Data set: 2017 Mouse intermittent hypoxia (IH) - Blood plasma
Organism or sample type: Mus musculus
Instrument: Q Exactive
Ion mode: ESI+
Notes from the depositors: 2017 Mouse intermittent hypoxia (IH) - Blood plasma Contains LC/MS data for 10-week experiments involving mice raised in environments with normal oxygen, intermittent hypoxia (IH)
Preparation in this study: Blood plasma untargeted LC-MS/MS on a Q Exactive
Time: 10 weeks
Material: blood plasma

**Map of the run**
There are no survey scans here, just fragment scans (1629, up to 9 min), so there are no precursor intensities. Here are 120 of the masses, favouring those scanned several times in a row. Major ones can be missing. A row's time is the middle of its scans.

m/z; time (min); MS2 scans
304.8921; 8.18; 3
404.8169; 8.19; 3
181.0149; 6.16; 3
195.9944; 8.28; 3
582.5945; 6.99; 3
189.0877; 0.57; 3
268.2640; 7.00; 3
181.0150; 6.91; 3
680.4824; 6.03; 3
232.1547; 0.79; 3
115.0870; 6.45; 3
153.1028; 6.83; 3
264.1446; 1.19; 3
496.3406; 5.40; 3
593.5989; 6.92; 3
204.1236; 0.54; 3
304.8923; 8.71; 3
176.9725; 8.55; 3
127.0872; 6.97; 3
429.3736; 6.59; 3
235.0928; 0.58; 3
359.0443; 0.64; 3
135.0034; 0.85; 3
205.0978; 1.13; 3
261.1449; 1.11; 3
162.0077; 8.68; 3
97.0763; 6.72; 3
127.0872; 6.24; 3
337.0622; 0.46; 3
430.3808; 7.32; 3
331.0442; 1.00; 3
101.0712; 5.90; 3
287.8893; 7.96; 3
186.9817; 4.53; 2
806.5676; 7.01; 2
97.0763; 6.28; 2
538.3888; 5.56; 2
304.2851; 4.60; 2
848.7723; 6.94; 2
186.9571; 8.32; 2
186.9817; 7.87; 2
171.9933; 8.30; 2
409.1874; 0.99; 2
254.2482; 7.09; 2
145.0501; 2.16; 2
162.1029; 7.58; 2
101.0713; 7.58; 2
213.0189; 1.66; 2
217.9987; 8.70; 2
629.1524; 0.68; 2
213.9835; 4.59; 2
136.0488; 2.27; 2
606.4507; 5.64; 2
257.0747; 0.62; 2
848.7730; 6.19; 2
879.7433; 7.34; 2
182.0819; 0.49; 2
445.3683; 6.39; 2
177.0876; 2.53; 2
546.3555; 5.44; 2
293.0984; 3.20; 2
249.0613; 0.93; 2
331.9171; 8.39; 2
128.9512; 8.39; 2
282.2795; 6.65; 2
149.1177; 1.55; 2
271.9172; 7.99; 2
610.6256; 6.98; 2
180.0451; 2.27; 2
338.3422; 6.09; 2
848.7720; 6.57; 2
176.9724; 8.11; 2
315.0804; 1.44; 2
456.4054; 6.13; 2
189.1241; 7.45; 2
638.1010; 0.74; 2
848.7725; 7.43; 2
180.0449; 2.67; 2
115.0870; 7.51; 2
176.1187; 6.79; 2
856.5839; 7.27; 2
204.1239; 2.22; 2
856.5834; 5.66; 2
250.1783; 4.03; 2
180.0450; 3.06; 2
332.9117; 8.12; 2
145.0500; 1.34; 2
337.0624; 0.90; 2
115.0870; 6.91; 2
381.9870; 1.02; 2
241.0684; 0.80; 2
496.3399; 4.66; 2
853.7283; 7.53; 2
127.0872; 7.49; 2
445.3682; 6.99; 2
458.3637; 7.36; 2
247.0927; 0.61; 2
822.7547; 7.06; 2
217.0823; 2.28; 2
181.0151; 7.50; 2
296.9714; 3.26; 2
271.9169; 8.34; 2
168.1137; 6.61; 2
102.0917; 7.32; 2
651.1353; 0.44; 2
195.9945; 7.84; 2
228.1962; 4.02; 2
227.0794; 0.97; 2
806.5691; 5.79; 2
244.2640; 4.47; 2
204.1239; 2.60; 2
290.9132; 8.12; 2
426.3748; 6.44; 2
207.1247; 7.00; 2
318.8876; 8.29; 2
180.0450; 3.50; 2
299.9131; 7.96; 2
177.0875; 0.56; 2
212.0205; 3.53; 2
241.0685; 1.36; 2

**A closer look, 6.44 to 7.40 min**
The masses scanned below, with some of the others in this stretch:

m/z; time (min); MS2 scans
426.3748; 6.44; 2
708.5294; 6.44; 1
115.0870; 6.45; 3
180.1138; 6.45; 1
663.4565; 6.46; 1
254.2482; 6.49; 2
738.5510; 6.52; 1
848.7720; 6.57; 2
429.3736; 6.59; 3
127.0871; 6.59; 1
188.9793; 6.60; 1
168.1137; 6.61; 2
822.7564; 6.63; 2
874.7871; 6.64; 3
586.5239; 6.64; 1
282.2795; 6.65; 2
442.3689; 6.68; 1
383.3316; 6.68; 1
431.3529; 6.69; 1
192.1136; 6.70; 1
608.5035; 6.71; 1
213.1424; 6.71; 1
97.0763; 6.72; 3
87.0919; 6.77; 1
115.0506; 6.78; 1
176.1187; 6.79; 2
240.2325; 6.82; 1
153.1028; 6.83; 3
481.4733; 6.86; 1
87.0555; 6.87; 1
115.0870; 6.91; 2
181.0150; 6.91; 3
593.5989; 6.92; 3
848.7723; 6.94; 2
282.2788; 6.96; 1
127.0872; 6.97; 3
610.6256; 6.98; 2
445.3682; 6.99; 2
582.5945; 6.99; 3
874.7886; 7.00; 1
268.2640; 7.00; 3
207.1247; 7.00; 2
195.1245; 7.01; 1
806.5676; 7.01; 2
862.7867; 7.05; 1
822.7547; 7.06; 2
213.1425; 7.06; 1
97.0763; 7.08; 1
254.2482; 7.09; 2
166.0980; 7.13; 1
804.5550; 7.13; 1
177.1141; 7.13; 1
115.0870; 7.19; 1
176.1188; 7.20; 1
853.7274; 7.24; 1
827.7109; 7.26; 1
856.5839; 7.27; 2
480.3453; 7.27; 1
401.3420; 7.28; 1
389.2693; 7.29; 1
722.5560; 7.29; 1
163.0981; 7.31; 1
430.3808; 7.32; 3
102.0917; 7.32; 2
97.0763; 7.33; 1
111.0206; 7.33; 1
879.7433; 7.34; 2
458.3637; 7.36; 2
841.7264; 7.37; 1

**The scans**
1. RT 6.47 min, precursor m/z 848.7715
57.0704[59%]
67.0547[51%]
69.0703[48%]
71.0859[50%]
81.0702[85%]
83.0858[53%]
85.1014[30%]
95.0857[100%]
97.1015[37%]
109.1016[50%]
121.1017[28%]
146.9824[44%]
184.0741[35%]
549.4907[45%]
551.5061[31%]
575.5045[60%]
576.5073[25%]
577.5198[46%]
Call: Precursor ion composition C53H102NO6+; no structure assigned.
Assigned peaks: 57.0704: C4H9+; 67.0547: C5H7+; 69.0703: C5H9+; 71.0859: C5H11+; 81.0702: C6H9+; 83.0858: C6H11+; 85.1014: C6H13+; 95.0857: C7H11+; 97.1015: C7H13+; 109.1016: C8H13+; 121.1017: C9H13+; 549.4907: C35H65O4+; 551.5061: C35H67O4+; 575.5045: C37H67O4+; 577.5198: C37H69O4+

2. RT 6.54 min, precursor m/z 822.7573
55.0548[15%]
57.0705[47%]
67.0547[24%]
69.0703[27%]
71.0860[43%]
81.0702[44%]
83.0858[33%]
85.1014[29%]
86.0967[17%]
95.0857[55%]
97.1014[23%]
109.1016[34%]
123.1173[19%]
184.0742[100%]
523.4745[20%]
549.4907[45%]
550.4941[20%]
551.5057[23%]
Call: The ion is best explained as C51H100NO6+.
Assigned peaks: 55.0548: C4H7+; 57.0705: C4H9+; 67.0547: C5H7+; 69.0703: C5H9+; 71.0860: C5H11+; 81.0702: C6H9+; 83.0858: C6H11+; 85.1014: C6H13+; 86.0967: C5H12N+; 95.0857: C7H11+; 97.1014: C7H13+; 109.1016: C8H13+; 123.1173: C9H15+; 523.4745: C33H63O4+; 549.4907: C35H65O4+; 551.5057: C35H67O4+

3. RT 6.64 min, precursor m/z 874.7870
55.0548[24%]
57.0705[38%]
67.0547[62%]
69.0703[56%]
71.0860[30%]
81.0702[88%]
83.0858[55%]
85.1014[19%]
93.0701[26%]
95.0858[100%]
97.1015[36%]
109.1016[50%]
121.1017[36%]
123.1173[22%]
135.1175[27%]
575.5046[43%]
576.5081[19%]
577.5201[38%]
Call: Lipid: TG 52:3 (C55H100O6, [M+NH4]+).
Assigned peaks: 55.0548: C4H7+; 57.0705: C4H9+; 67.0547: C5H7+; 69.0703: C5H9+; 71.0860: C5H11+; 81.0702: C6H9+; 83.0858: C6H11+; 85.1014: C6H13+; 93.0701: C7H9+; 95.0858: C7H11+; 97.1015: C7H13+; 109.1016: C8H13+; 121.1017: C9H13+; 123.1173: C9H15+; 135.1175: C10H15+; 575.5046: C37H67O4+; 577.5201: C37H69O4+

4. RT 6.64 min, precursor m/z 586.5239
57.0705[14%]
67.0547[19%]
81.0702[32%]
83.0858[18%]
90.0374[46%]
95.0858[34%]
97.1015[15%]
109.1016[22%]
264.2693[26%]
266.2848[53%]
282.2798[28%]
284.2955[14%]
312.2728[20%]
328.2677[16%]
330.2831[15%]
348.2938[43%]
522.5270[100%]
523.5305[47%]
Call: Ranked ion formulas (unconfirmed): C35H72NO3S+ 0.66. The first would be C35H71NO3S as [M+H]+. Under C35H72NO3S+: assigned product ions: 522.5270 C34H68NO2+, 348.2938 C19H42NO2S+, 330.2831 C19H40NOS+, 328.2677 C19H38NOS+, 312.2728 C19H38NS+, 284.2955 C18H38NO+, 282.2798 C18H36NO+, 266.2848 C18H36N+, 264.2693 C18H34N+, 109.1016 C8H13+, 97.1015 C7H13+, 95.0858 C7H11+, 90.0374 C3H8NS+, 83.0858 C6H11+, 81.0702 C6H9+, 67.0547 C5H7+, 57.0705 C4H9+.

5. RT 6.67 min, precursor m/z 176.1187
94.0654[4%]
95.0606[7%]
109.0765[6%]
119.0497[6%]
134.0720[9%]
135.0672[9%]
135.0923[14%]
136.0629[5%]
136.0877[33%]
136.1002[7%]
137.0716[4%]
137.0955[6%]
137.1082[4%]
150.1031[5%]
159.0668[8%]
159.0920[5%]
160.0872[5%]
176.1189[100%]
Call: The ion is C10H14N3+.
Assigned peaks: 94.0654: C6H8N+ (loss of C4H6N2); 95.0606: C5H7N2+ (loss of C5H7N); 109.0765: C6H9N2+ (loss of C4H5N); 134.0720: C7H8N3+ (loss of C3H6); 135.0923: C8H11N2+ (loss of C2H3N); 136.0877: C7H10N3+ (loss of C3H4); 136.1002: C8H12N2+•; 137.0955: C7H11N3+•; 137.1082: C8H13N2+ (loss of C2HN); 150.1031: C8H12N3+ (loss of C2H2); 159.0920: C10H11N2+ (loss of NH3); 160.0872: C9H10N3+ (loss of CH4); 176.1189: C10H14N3+ precursor

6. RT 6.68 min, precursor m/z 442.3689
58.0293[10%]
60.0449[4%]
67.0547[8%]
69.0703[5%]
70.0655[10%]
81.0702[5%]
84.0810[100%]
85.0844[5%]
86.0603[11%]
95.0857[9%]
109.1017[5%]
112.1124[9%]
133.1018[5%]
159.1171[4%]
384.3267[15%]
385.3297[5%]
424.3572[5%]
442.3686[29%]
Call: Likely formula C29H47NO2 ([M+H]+, ion C29H48NO2+).
Ranked candidates for C29H47NO2 [M+H]+: COC1CCC2(C)C(CCC3C4CCC5(CC(C)=C4CC32)OC2CC(C)CNC2C5C)C1 15%; CC(CC1CCCCN(C)C1=O)C1CCC2C3CC=C4CC(O)CCC4(C)C3CCC12C 10%; CCN1CCCC(CC(C)C2CCC3C4CC=C5CC(O)CCC5(C)C4CCC23C)C1=O 6%; CC1=C2CC3C(CCC4CC(C)CCC43C)C2CCC2(C1)OC1CC(C)CN(O)C1C2C 4%; CC(=O)OC1CCC2(C)C(=CCC3C2CCC2(C)C(C(C)C4CCC(C)CN4)CCC32)C1 (in silico) 3%; none of these 62%
Assigned peaks: 58.0293: C2H4NO+; 60.0449: C2H6NO+; 67.0547: C5H7+; 69.0703: C5H9+; 70.0655: C4H8N+; 81.0702: C6H9+; 84.0810: C5H10N+; 86.0603: C4H8NO+; 95.0857: C7H11+; 109.1017: C8H13+; 112.1124: C7H14N+; 133.1018: C10H13+; 159.1171: C12H15+; 384.3267: C26H42NO+ (loss of C3H6O); 424.3572: C29H46NO+ (loss of H2O); 442.3686: C29H48NO2+ precursor

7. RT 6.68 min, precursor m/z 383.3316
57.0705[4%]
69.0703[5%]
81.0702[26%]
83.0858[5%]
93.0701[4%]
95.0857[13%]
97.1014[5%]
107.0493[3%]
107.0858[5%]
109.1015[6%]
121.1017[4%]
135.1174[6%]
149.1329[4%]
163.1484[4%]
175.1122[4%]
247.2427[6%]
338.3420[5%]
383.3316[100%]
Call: The ion is C27H43O+.
Ranked candidates for C27H42O [M+H]+: CC(C)CCCC(C)C1CCC2C3CCC4=CC(=O)C=CC4(C)C3CCC12C 15%; 3,5-cholestadien-7-one, CC(C)CCCC(C)C1CCC2C3C(=O)C=C4C=CCCC4(C)C3CCC12C 11%; none of these 74%
Assigned peaks: 57.0705: C4H9+; 69.0703: C5H9+; 81.0702: C6H9+; 83.0858: C6H11+; 93.0701: C7H9+; 95.0857: C7H11+; 97.1014: C7H13+; 107.0493: C7H7O+; 107.0858: C8H11+; 109.1015: C8H13+; 121.1017: C9H13+; 135.1174: C10H15+; 149.1329: C11H17+; 163.1484: C12H19+; 175.1122: C12H15O+; 247.2427: C18H31+; 383.3316: C27H43O+ precursor

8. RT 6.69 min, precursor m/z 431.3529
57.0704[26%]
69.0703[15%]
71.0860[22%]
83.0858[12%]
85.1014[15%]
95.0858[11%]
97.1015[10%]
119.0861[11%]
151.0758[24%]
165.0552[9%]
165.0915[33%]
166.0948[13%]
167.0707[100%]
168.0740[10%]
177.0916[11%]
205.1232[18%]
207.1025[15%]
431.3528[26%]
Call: The ion is C28H47O3+.
Assigned peaks: 57.0704: C4H9+; 69.0703: C5H9+; 71.0860: C5H11+; 83.0858: C6H11+; 85.1014: C6H13+; 95.0858: C7H11+; 97.1015: C7H13+; 119.0861: C9H11+; 151.0758: C9H11O2+; 165.0552: C9H9O3+; 165.0915: C10H13O2+; 167.0707: C9H11O3+; 177.0916: C11H13O2+; 205.1232: C13H17O2+; 207.1025: C12H15O3+; 431.3528: C28H47O3+ precursor

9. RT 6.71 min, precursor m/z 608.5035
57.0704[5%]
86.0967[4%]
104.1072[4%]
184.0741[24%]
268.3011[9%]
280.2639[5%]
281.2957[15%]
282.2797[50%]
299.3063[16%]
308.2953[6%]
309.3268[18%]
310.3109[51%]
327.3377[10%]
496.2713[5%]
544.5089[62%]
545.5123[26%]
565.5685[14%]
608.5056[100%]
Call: By mass alone: 104.1072 C5H14NO+, 86.0967 C5H12N+, 57.0704 C4H9+.

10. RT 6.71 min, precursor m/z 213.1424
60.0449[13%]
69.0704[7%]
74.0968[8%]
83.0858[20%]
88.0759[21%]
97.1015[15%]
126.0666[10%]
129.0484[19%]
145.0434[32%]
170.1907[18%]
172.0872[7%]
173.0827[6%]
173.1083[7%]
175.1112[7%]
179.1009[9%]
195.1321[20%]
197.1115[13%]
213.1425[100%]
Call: Neutral losses: H2O to 195.1321. By mass alone: 97.1015 C7H13+, 83.0858 C6H11+, 74.0968 C4H12N+, 69.0704 C5H9+.

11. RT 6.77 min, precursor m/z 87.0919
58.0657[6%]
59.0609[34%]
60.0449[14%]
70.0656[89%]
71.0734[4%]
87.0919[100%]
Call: The ion is C4H11N2+.
Assigned peaks: 58.0657: C3H8N+ (loss of CH3N); 59.0609: C2H7N2+ (loss of C2H4); 70.0656: C4H8N+ (loss of NH3); 87.0919: C4H11N2+ precursor

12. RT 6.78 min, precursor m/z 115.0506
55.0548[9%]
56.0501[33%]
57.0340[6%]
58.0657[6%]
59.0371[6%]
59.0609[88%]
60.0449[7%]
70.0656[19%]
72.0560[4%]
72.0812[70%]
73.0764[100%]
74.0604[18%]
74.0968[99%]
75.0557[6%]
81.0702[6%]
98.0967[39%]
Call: Ion formula probably C4H7N2O2+. The call may need more than this one scan. Much of the strong signal is not assigned to this ion.

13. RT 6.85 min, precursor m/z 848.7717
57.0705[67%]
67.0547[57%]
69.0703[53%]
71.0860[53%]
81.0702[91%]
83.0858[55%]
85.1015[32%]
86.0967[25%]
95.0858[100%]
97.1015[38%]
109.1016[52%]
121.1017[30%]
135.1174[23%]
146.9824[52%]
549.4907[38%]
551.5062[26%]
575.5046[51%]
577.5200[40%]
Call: The ion is C53H102NO6+.
Assigned peaks: 57.0705: C4H9+; 67.0547: C5H7+; 69.0703: C5H9+; 71.0860: C5H11+; 81.0702: C6H9+; 83.0858: C6H11+; 85.1015: C6H13+; 95.0858: C7H11+; 97.1015: C7H13+; 109.1016: C8H13+; 121.1017: C9H13+; 135.1174: C10H15+; 549.4907: C35H65O4+; 551.5062: C35H67O4+; 575.5046: C37H67O4+; 577.5200: C37H69O4+

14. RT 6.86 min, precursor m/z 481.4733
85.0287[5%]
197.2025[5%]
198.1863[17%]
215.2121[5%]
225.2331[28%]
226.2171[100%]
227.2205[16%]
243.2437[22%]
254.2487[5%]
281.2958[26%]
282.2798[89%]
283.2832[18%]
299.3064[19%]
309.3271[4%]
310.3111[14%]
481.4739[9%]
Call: Likely formula C30H60N2O2 ([M+H]+, ion C30H61N2O2+).
Ranked candidates for C30H60N2O2 [M+H]+: CCCCCCCCCCCCCCCC(=O)NCCNC(=O)CCCCCCCCCCC (in silico) 18%; none of these 82%
Assigned peaks: 85.0287: C4H5O2+; 197.2025: C12H25N2+; 198.1863: C12H24NO+; 215.2121: C12H27N2O+; 225.2331: C14H29N2+; 226.2171: C14H28NO+; 243.2437: C14H31N2O+; 254.2487: C16H32NO+; 281.2958: C18H37N2+; 282.2798: C18H36NO+; 299.3064: C18H39N2O+; 309.3271: C20H41N2+; 310.3111: C20H40NO+; 481.4739: C30H61N2O2+ precursor

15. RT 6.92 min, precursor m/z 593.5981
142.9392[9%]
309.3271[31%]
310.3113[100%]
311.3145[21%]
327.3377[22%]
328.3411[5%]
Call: Likely CCCCCCCCCCCCCCCCCC(=O)NCCNC(=O)CCCCCCCCCCCCCCCCC or a close isomer (C38H76N2O2, [M+H]+).
Assigned peaks: 309.3271: C20H41N2+; 310.3113: C20H40NO+; 327.3377: C20H43N2O+

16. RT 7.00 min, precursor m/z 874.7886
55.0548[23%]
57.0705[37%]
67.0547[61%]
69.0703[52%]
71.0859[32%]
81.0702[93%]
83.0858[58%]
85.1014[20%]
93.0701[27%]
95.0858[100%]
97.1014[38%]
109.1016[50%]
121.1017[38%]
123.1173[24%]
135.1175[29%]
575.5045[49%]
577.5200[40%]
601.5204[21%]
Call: Level 3: TG 52:3 | C55H100O6 | [M+NH4]+.
Assigned peaks: 55.0548: C4H7+; 57.0705: C4H9+; 67.0547: C5H7+; 69.0703: C5H9+; 71.0859: C5H11+; 81.0702: C6H9+; 83.0858: C6H11+; 85.1014: C6H13+; 93.0701: C7H9+; 95.0858: C7H11+; 97.1014: C7H13+; 109.1016: C8H13+; 121.1017: C9H13+; 123.1173: C9H15+; 135.1175: C10H15+; 575.5045: C37H67O4+; 577.5200: C37H69O4+; 601.5204: C39H69O4+

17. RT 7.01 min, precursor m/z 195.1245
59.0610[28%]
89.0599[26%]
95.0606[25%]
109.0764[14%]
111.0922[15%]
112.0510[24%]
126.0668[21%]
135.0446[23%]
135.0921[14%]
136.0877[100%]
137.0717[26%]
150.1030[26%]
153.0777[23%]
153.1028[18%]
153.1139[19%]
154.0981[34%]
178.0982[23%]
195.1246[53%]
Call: Ion formula probably C9H15N4O+.
Assigned peaks: 59.0610: C2H7N2+; 95.0606: C5H7N2+; 109.0764: C6H9N2+ (loss of C3H6N2O); 111.0922: C6H11N2+ (loss of C3H4N2O); 112.0510: C4H6N3O+ (loss of C5H9N); 126.0668: C5H8N3O+ (loss of C4H7N); 135.0921: C8H11N2+ (loss of CH4N2O); 136.0877: C7H10N3+ (loss of C2H5NO); 137.0717: C7H9N2O+ (loss of C2H6N2); 150.1030: C8H12N3+ (loss of CH3NO); 153.0777: C6H9N4O+ (loss of C3H6); 153.1028: C8H13N2O+ (loss of CH2N2); 153.1139: C7H13N4+ (loss of C2H2O); 154.0981: C7H12N3O+ (loss of C2H3N); 178.0982: C9H12N3O+ (loss of NH3); 195.1246: C9H15N4O+ precursor

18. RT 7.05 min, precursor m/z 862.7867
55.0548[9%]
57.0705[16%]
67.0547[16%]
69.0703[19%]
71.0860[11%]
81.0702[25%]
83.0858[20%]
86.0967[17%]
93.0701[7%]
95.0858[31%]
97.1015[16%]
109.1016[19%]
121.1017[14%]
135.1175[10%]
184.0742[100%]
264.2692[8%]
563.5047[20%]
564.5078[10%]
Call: The ion is best explained as C54H104NO6+.
Assigned peaks: 55.0548: C4H7+; 57.0705: C4H9+; 67.0547: C5H7+; 69.0703: C5H9+; 71.0860: C5H11+; 81.0702: C6H9+; 83.0858: C6H11+; 86.0967: C5H12N+; 93.0701: C7H9+; 95.0858: C7H11+; 97.1015: C7H13+; 109.1016: C8H13+; 121.1017: C9H13+; 135.1175: C10H15+; 264.2692: C18H34N+; 563.5047: C36H67O4+

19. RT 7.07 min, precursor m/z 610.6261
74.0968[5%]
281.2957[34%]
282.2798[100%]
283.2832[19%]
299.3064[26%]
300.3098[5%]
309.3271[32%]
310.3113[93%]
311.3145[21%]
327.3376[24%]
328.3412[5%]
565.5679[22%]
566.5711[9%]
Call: Appears at about the same time as scan 15, and together they fit one molecule, C38H76N2O2, as [M+H]+ there and [M+NH4]+ here. That would make the ion C38H80N3O2+.
Assigned peaks: 74.0968: C4H12N+; 281.2957: C18H37N2+; 282.2798: C18H36NO+; 299.3064: C18H39N2O+; 309.3271: C20H41N2+; 310.3113: C20H40NO+; 327.3376: C20H43N2O+; 565.5679: C36H73N2O2+ (loss of C2H7N)

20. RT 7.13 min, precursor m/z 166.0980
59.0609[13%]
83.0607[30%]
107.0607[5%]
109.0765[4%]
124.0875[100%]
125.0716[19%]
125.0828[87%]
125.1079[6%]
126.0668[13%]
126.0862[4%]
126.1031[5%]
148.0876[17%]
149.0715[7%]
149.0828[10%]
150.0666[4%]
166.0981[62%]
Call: The ion is C8H12N3O+.
Assigned peaks: 59.0609: C2H7N2+; 83.0607: C4H7N2+ (loss of C4H5NO); 107.0607: C6H7N2+ (loss of C2H5NO); 109.0765: C6H9N2+ (loss of C2H3NO); 124.0875: C6H10N3+ (loss of C2H2O); 125.0716: C6H9N2O+ (loss of C2H3N); 126.0668: C5H8N3O+ (loss of C3H4); 148.0876: C8H10N3+ (loss of H2O); 149.0715: C8H9N2O+ (loss of NH3); 150.0666: C7H8N3O+ (loss of CH4); 166.0981: C8H12N3O+ precursor

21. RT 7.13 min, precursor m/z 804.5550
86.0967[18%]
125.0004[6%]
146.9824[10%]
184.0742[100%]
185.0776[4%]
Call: Likely formula C46H78NO8P ([M+H]+, ion C46H79NO8P+).
Assigned peaks: 86.0967: C5H12N+; 125.0004: C2H6O4P+; 184.0742: C5H15NO4P+

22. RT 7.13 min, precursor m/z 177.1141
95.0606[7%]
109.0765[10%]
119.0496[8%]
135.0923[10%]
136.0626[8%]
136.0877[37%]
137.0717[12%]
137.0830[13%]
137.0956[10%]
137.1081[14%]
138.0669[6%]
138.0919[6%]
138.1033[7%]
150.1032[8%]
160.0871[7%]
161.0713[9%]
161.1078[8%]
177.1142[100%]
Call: Ion formula probably C9H13N4+. The call may need more than this one scan.
Assigned peaks: 95.0606: C5H7N2+ (loss of C4H6N2); 109.0765: C6H9N2+ (loss of C3H4N2); 135.0923: C8H11N2+ (loss of CH2N2); 136.0877: C7H10N3+ (loss of C2H3N); 137.0830: C6H9N4+ (loss of C3H4); 137.0956: C7H11N3+•; 137.1081: C8H13N2+ (loss of CN2); 138.1033: C7H12N3+ (loss of C2HN); 150.1032: C8H12N3+ (loss of HCN); 160.0871: C9H10N3+ (loss of NH3); 177.1142: C9H13N4+ precursor

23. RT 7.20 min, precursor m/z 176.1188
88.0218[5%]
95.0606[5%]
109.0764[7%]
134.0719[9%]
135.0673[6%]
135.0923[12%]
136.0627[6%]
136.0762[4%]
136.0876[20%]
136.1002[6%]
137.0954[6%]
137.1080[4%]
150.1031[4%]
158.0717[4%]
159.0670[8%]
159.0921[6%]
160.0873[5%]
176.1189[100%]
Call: The ion is C10H14N3+.
Assigned peaks: 95.0606: C5H7N2+ (loss of C5H7N); 109.0764: C6H9N2+ (loss of C4H5N); 134.0719: C7H8N3+ (loss of C3H6); 135.0923: C8H11N2+ (loss of C2H3N); 136.0876: C7H10N3+ (loss of C3H4); 136.1002: C8H12N2+•; 137.0954: C7H11N3+•; 137.1080: C8H13N2+ (loss of C2HN); 150.1031: C8H12N3+ (loss of C2H2); 159.0921: C10H11N2+ (loss of NH3); 160.0873: C9H10N3+ (loss of CH4); 176.1189: C10H14N3+ precursor

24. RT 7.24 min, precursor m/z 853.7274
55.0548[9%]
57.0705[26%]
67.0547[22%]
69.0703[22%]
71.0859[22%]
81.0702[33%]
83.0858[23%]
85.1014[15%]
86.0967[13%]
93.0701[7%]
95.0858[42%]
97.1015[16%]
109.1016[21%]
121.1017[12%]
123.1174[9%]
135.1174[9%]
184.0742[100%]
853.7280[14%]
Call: By mass alone: 135.1174 C10H15+, 123.1174 C9H15+, 121.1017 C9H13+, 109.1016 C8H13+, 97.1015 C7H13+, 95.0858 C7H11+, 93.0701 C7H9+, 86.0967 C5H12N+, 85.1014 C6H13+, 83.0858 C6H11+, 81.0702 C6H9+, 71.0859 C5H11+, 69.0703 C5H9+, 67.0547 C5H7+, 57.0705 C4H9+, 55.0548 C4H7+.

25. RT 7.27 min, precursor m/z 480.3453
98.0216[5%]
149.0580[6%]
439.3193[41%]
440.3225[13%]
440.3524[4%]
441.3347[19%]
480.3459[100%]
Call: The ion is C29H47NNaO3+. Another ion of the same compound would help confirm this.
Assigned peaks: 98.0216: C2H5NNaO2+; 149.0580: C7H10NaO2+; 441.3347: C27H46NaO3+ (loss of C2HN); 480.3459: C29H47NNaO3+ precursor

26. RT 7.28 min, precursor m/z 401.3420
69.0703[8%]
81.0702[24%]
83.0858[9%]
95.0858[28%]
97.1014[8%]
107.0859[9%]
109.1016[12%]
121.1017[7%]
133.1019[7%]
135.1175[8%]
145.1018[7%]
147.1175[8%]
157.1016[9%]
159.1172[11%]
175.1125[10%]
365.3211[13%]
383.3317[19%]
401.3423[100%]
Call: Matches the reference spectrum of 7-Oxocholesterol. Formula C27H44O2, ion [M+H]+, structure CC(C)CCCC(C)C1CCC2C3C(=O)C=C4CC(O)CCC4(C)C3CCC12C.
Assigned peaks: 69.0703: C5H9+; 81.0702: C6H9+; 83.0858: C6H11+; 95.0858: C7H11+; 107.0859: C8H11+; 109.1016: C8H13+; 121.1017: C9H13+; 133.1019: C10H13+; 135.1175: C10H15+; 145.1018: C11H13+; 147.1175: C11H15+; 157.1016: C12H13+; 159.1172: C12H15+; 175.1125: C12H15O+; 365.3211: C27H41+ (loss of 2 H2O); 383.3317: C27H43O+ (loss of H2O); 401.3423: C27H45O2+ precursor

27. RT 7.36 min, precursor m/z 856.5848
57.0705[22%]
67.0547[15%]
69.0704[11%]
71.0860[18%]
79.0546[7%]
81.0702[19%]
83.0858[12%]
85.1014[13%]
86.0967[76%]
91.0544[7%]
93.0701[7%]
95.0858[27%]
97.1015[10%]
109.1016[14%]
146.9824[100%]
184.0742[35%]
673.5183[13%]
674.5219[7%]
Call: [M+Na]+ of PC 40:6, C48H84NO8P.
Assigned peaks: 57.0705: C4H9+; 67.0547: C5H7+; 69.0704: C5H9+; 71.0860: C5H11+; 79.0546: C6H7+; 81.0702: C6H9+; 83.0858: C6H11+; 85.1014: C6H13+; 86.0967: C5H12N+; 91.0544: C7H7+; 93.0701: C7H9+; 95.0858: C7H11+; 97.1015: C7H13+; 109.1016: C8H13+; 146.9824: C2H5NaO4P+

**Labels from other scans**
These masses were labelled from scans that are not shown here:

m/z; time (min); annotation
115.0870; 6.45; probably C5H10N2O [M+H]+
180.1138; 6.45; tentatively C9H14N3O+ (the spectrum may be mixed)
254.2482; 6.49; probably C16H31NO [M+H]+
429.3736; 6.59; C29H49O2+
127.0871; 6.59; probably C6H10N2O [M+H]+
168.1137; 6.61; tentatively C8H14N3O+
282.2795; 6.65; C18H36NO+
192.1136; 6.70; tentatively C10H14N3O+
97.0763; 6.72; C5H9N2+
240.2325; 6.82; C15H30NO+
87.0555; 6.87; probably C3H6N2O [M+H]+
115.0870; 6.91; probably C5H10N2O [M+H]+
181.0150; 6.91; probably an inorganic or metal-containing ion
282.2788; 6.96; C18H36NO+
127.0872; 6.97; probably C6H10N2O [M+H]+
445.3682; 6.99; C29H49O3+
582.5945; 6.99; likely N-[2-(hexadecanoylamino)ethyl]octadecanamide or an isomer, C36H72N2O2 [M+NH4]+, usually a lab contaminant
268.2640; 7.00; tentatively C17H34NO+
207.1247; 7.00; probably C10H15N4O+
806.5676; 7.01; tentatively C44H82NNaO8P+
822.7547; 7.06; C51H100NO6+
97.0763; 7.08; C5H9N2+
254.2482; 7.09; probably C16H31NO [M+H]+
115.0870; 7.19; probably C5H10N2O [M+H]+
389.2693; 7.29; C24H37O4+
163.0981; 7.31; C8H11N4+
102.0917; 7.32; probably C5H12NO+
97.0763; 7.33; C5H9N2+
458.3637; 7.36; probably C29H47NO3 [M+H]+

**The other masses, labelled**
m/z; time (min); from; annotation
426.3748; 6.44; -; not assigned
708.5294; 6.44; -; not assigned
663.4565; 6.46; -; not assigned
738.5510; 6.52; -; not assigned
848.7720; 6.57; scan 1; C53H102NO6+
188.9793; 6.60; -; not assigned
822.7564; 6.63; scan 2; C51H100NO6+
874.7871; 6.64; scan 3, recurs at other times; TG 52:3, C55H100O6 [M+NH4]+ (perhaps background, or a peak's tail)
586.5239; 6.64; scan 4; not assigned
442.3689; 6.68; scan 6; probably C29H47NO2 [M+H]+
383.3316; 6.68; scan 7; C27H43O+
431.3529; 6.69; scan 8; C28H47O3+
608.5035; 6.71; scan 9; not assigned
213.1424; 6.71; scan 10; not assigned
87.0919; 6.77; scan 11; C4H11N2+
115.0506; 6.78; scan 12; tentatively C4H7N2O2+ (the spectrum may be mixed)
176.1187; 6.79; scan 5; C10H14N3+
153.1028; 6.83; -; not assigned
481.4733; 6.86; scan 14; probably C30H60N2O2 [M+H]+
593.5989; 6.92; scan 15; likely CCCCCCCCCCCCCCCCCC(=O)NCCNC(=O)CCCCCCCCCCCCCCCCC or an isomer, C38H76N2O2 [M+H]+, usually a lab contaminant
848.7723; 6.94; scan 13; C53H102NO6+
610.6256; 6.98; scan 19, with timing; probably [M+NH4]+ of the molecule that gives 593.5989 (C38H76N2O2), usually a lab contaminant
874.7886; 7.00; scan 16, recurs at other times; TG 52:3, C55H100O6 [M+NH4]+ (perhaps background, or a peak's tail)
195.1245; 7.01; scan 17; tentatively C9H15N4O+
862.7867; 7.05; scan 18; C54H104NO6+
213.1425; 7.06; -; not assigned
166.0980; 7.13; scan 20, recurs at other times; C8H12N3O+ (perhaps background, or a peak's tail)
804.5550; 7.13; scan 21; probably C46H78NO8P [M+H]+
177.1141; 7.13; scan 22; tentatively C9H13N4+
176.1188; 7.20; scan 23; C10H14N3+
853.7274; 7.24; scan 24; not assigned
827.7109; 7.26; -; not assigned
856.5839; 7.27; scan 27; PC 40:6, C48H84NO8P [M+Na]+
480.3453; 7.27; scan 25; probably C29H47NNaO3+
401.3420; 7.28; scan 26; putatively 7-Oxocholesterol, C27H44O2 [M+H]+
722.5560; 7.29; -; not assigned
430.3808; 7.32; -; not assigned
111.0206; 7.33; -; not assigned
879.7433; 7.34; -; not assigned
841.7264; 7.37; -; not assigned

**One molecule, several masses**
- At 6.92 min, 2 masses probably come from one molecule, likely CCCCCCCCCCCCCCCCCC(=O)NCCNC(=O)CCCCCCCCCCCCCCCCC or an isomer (C38H76N2O2), usually a lab contaminant: 593.5989 [M+H]+ and 610.6256 [M+NH4]+.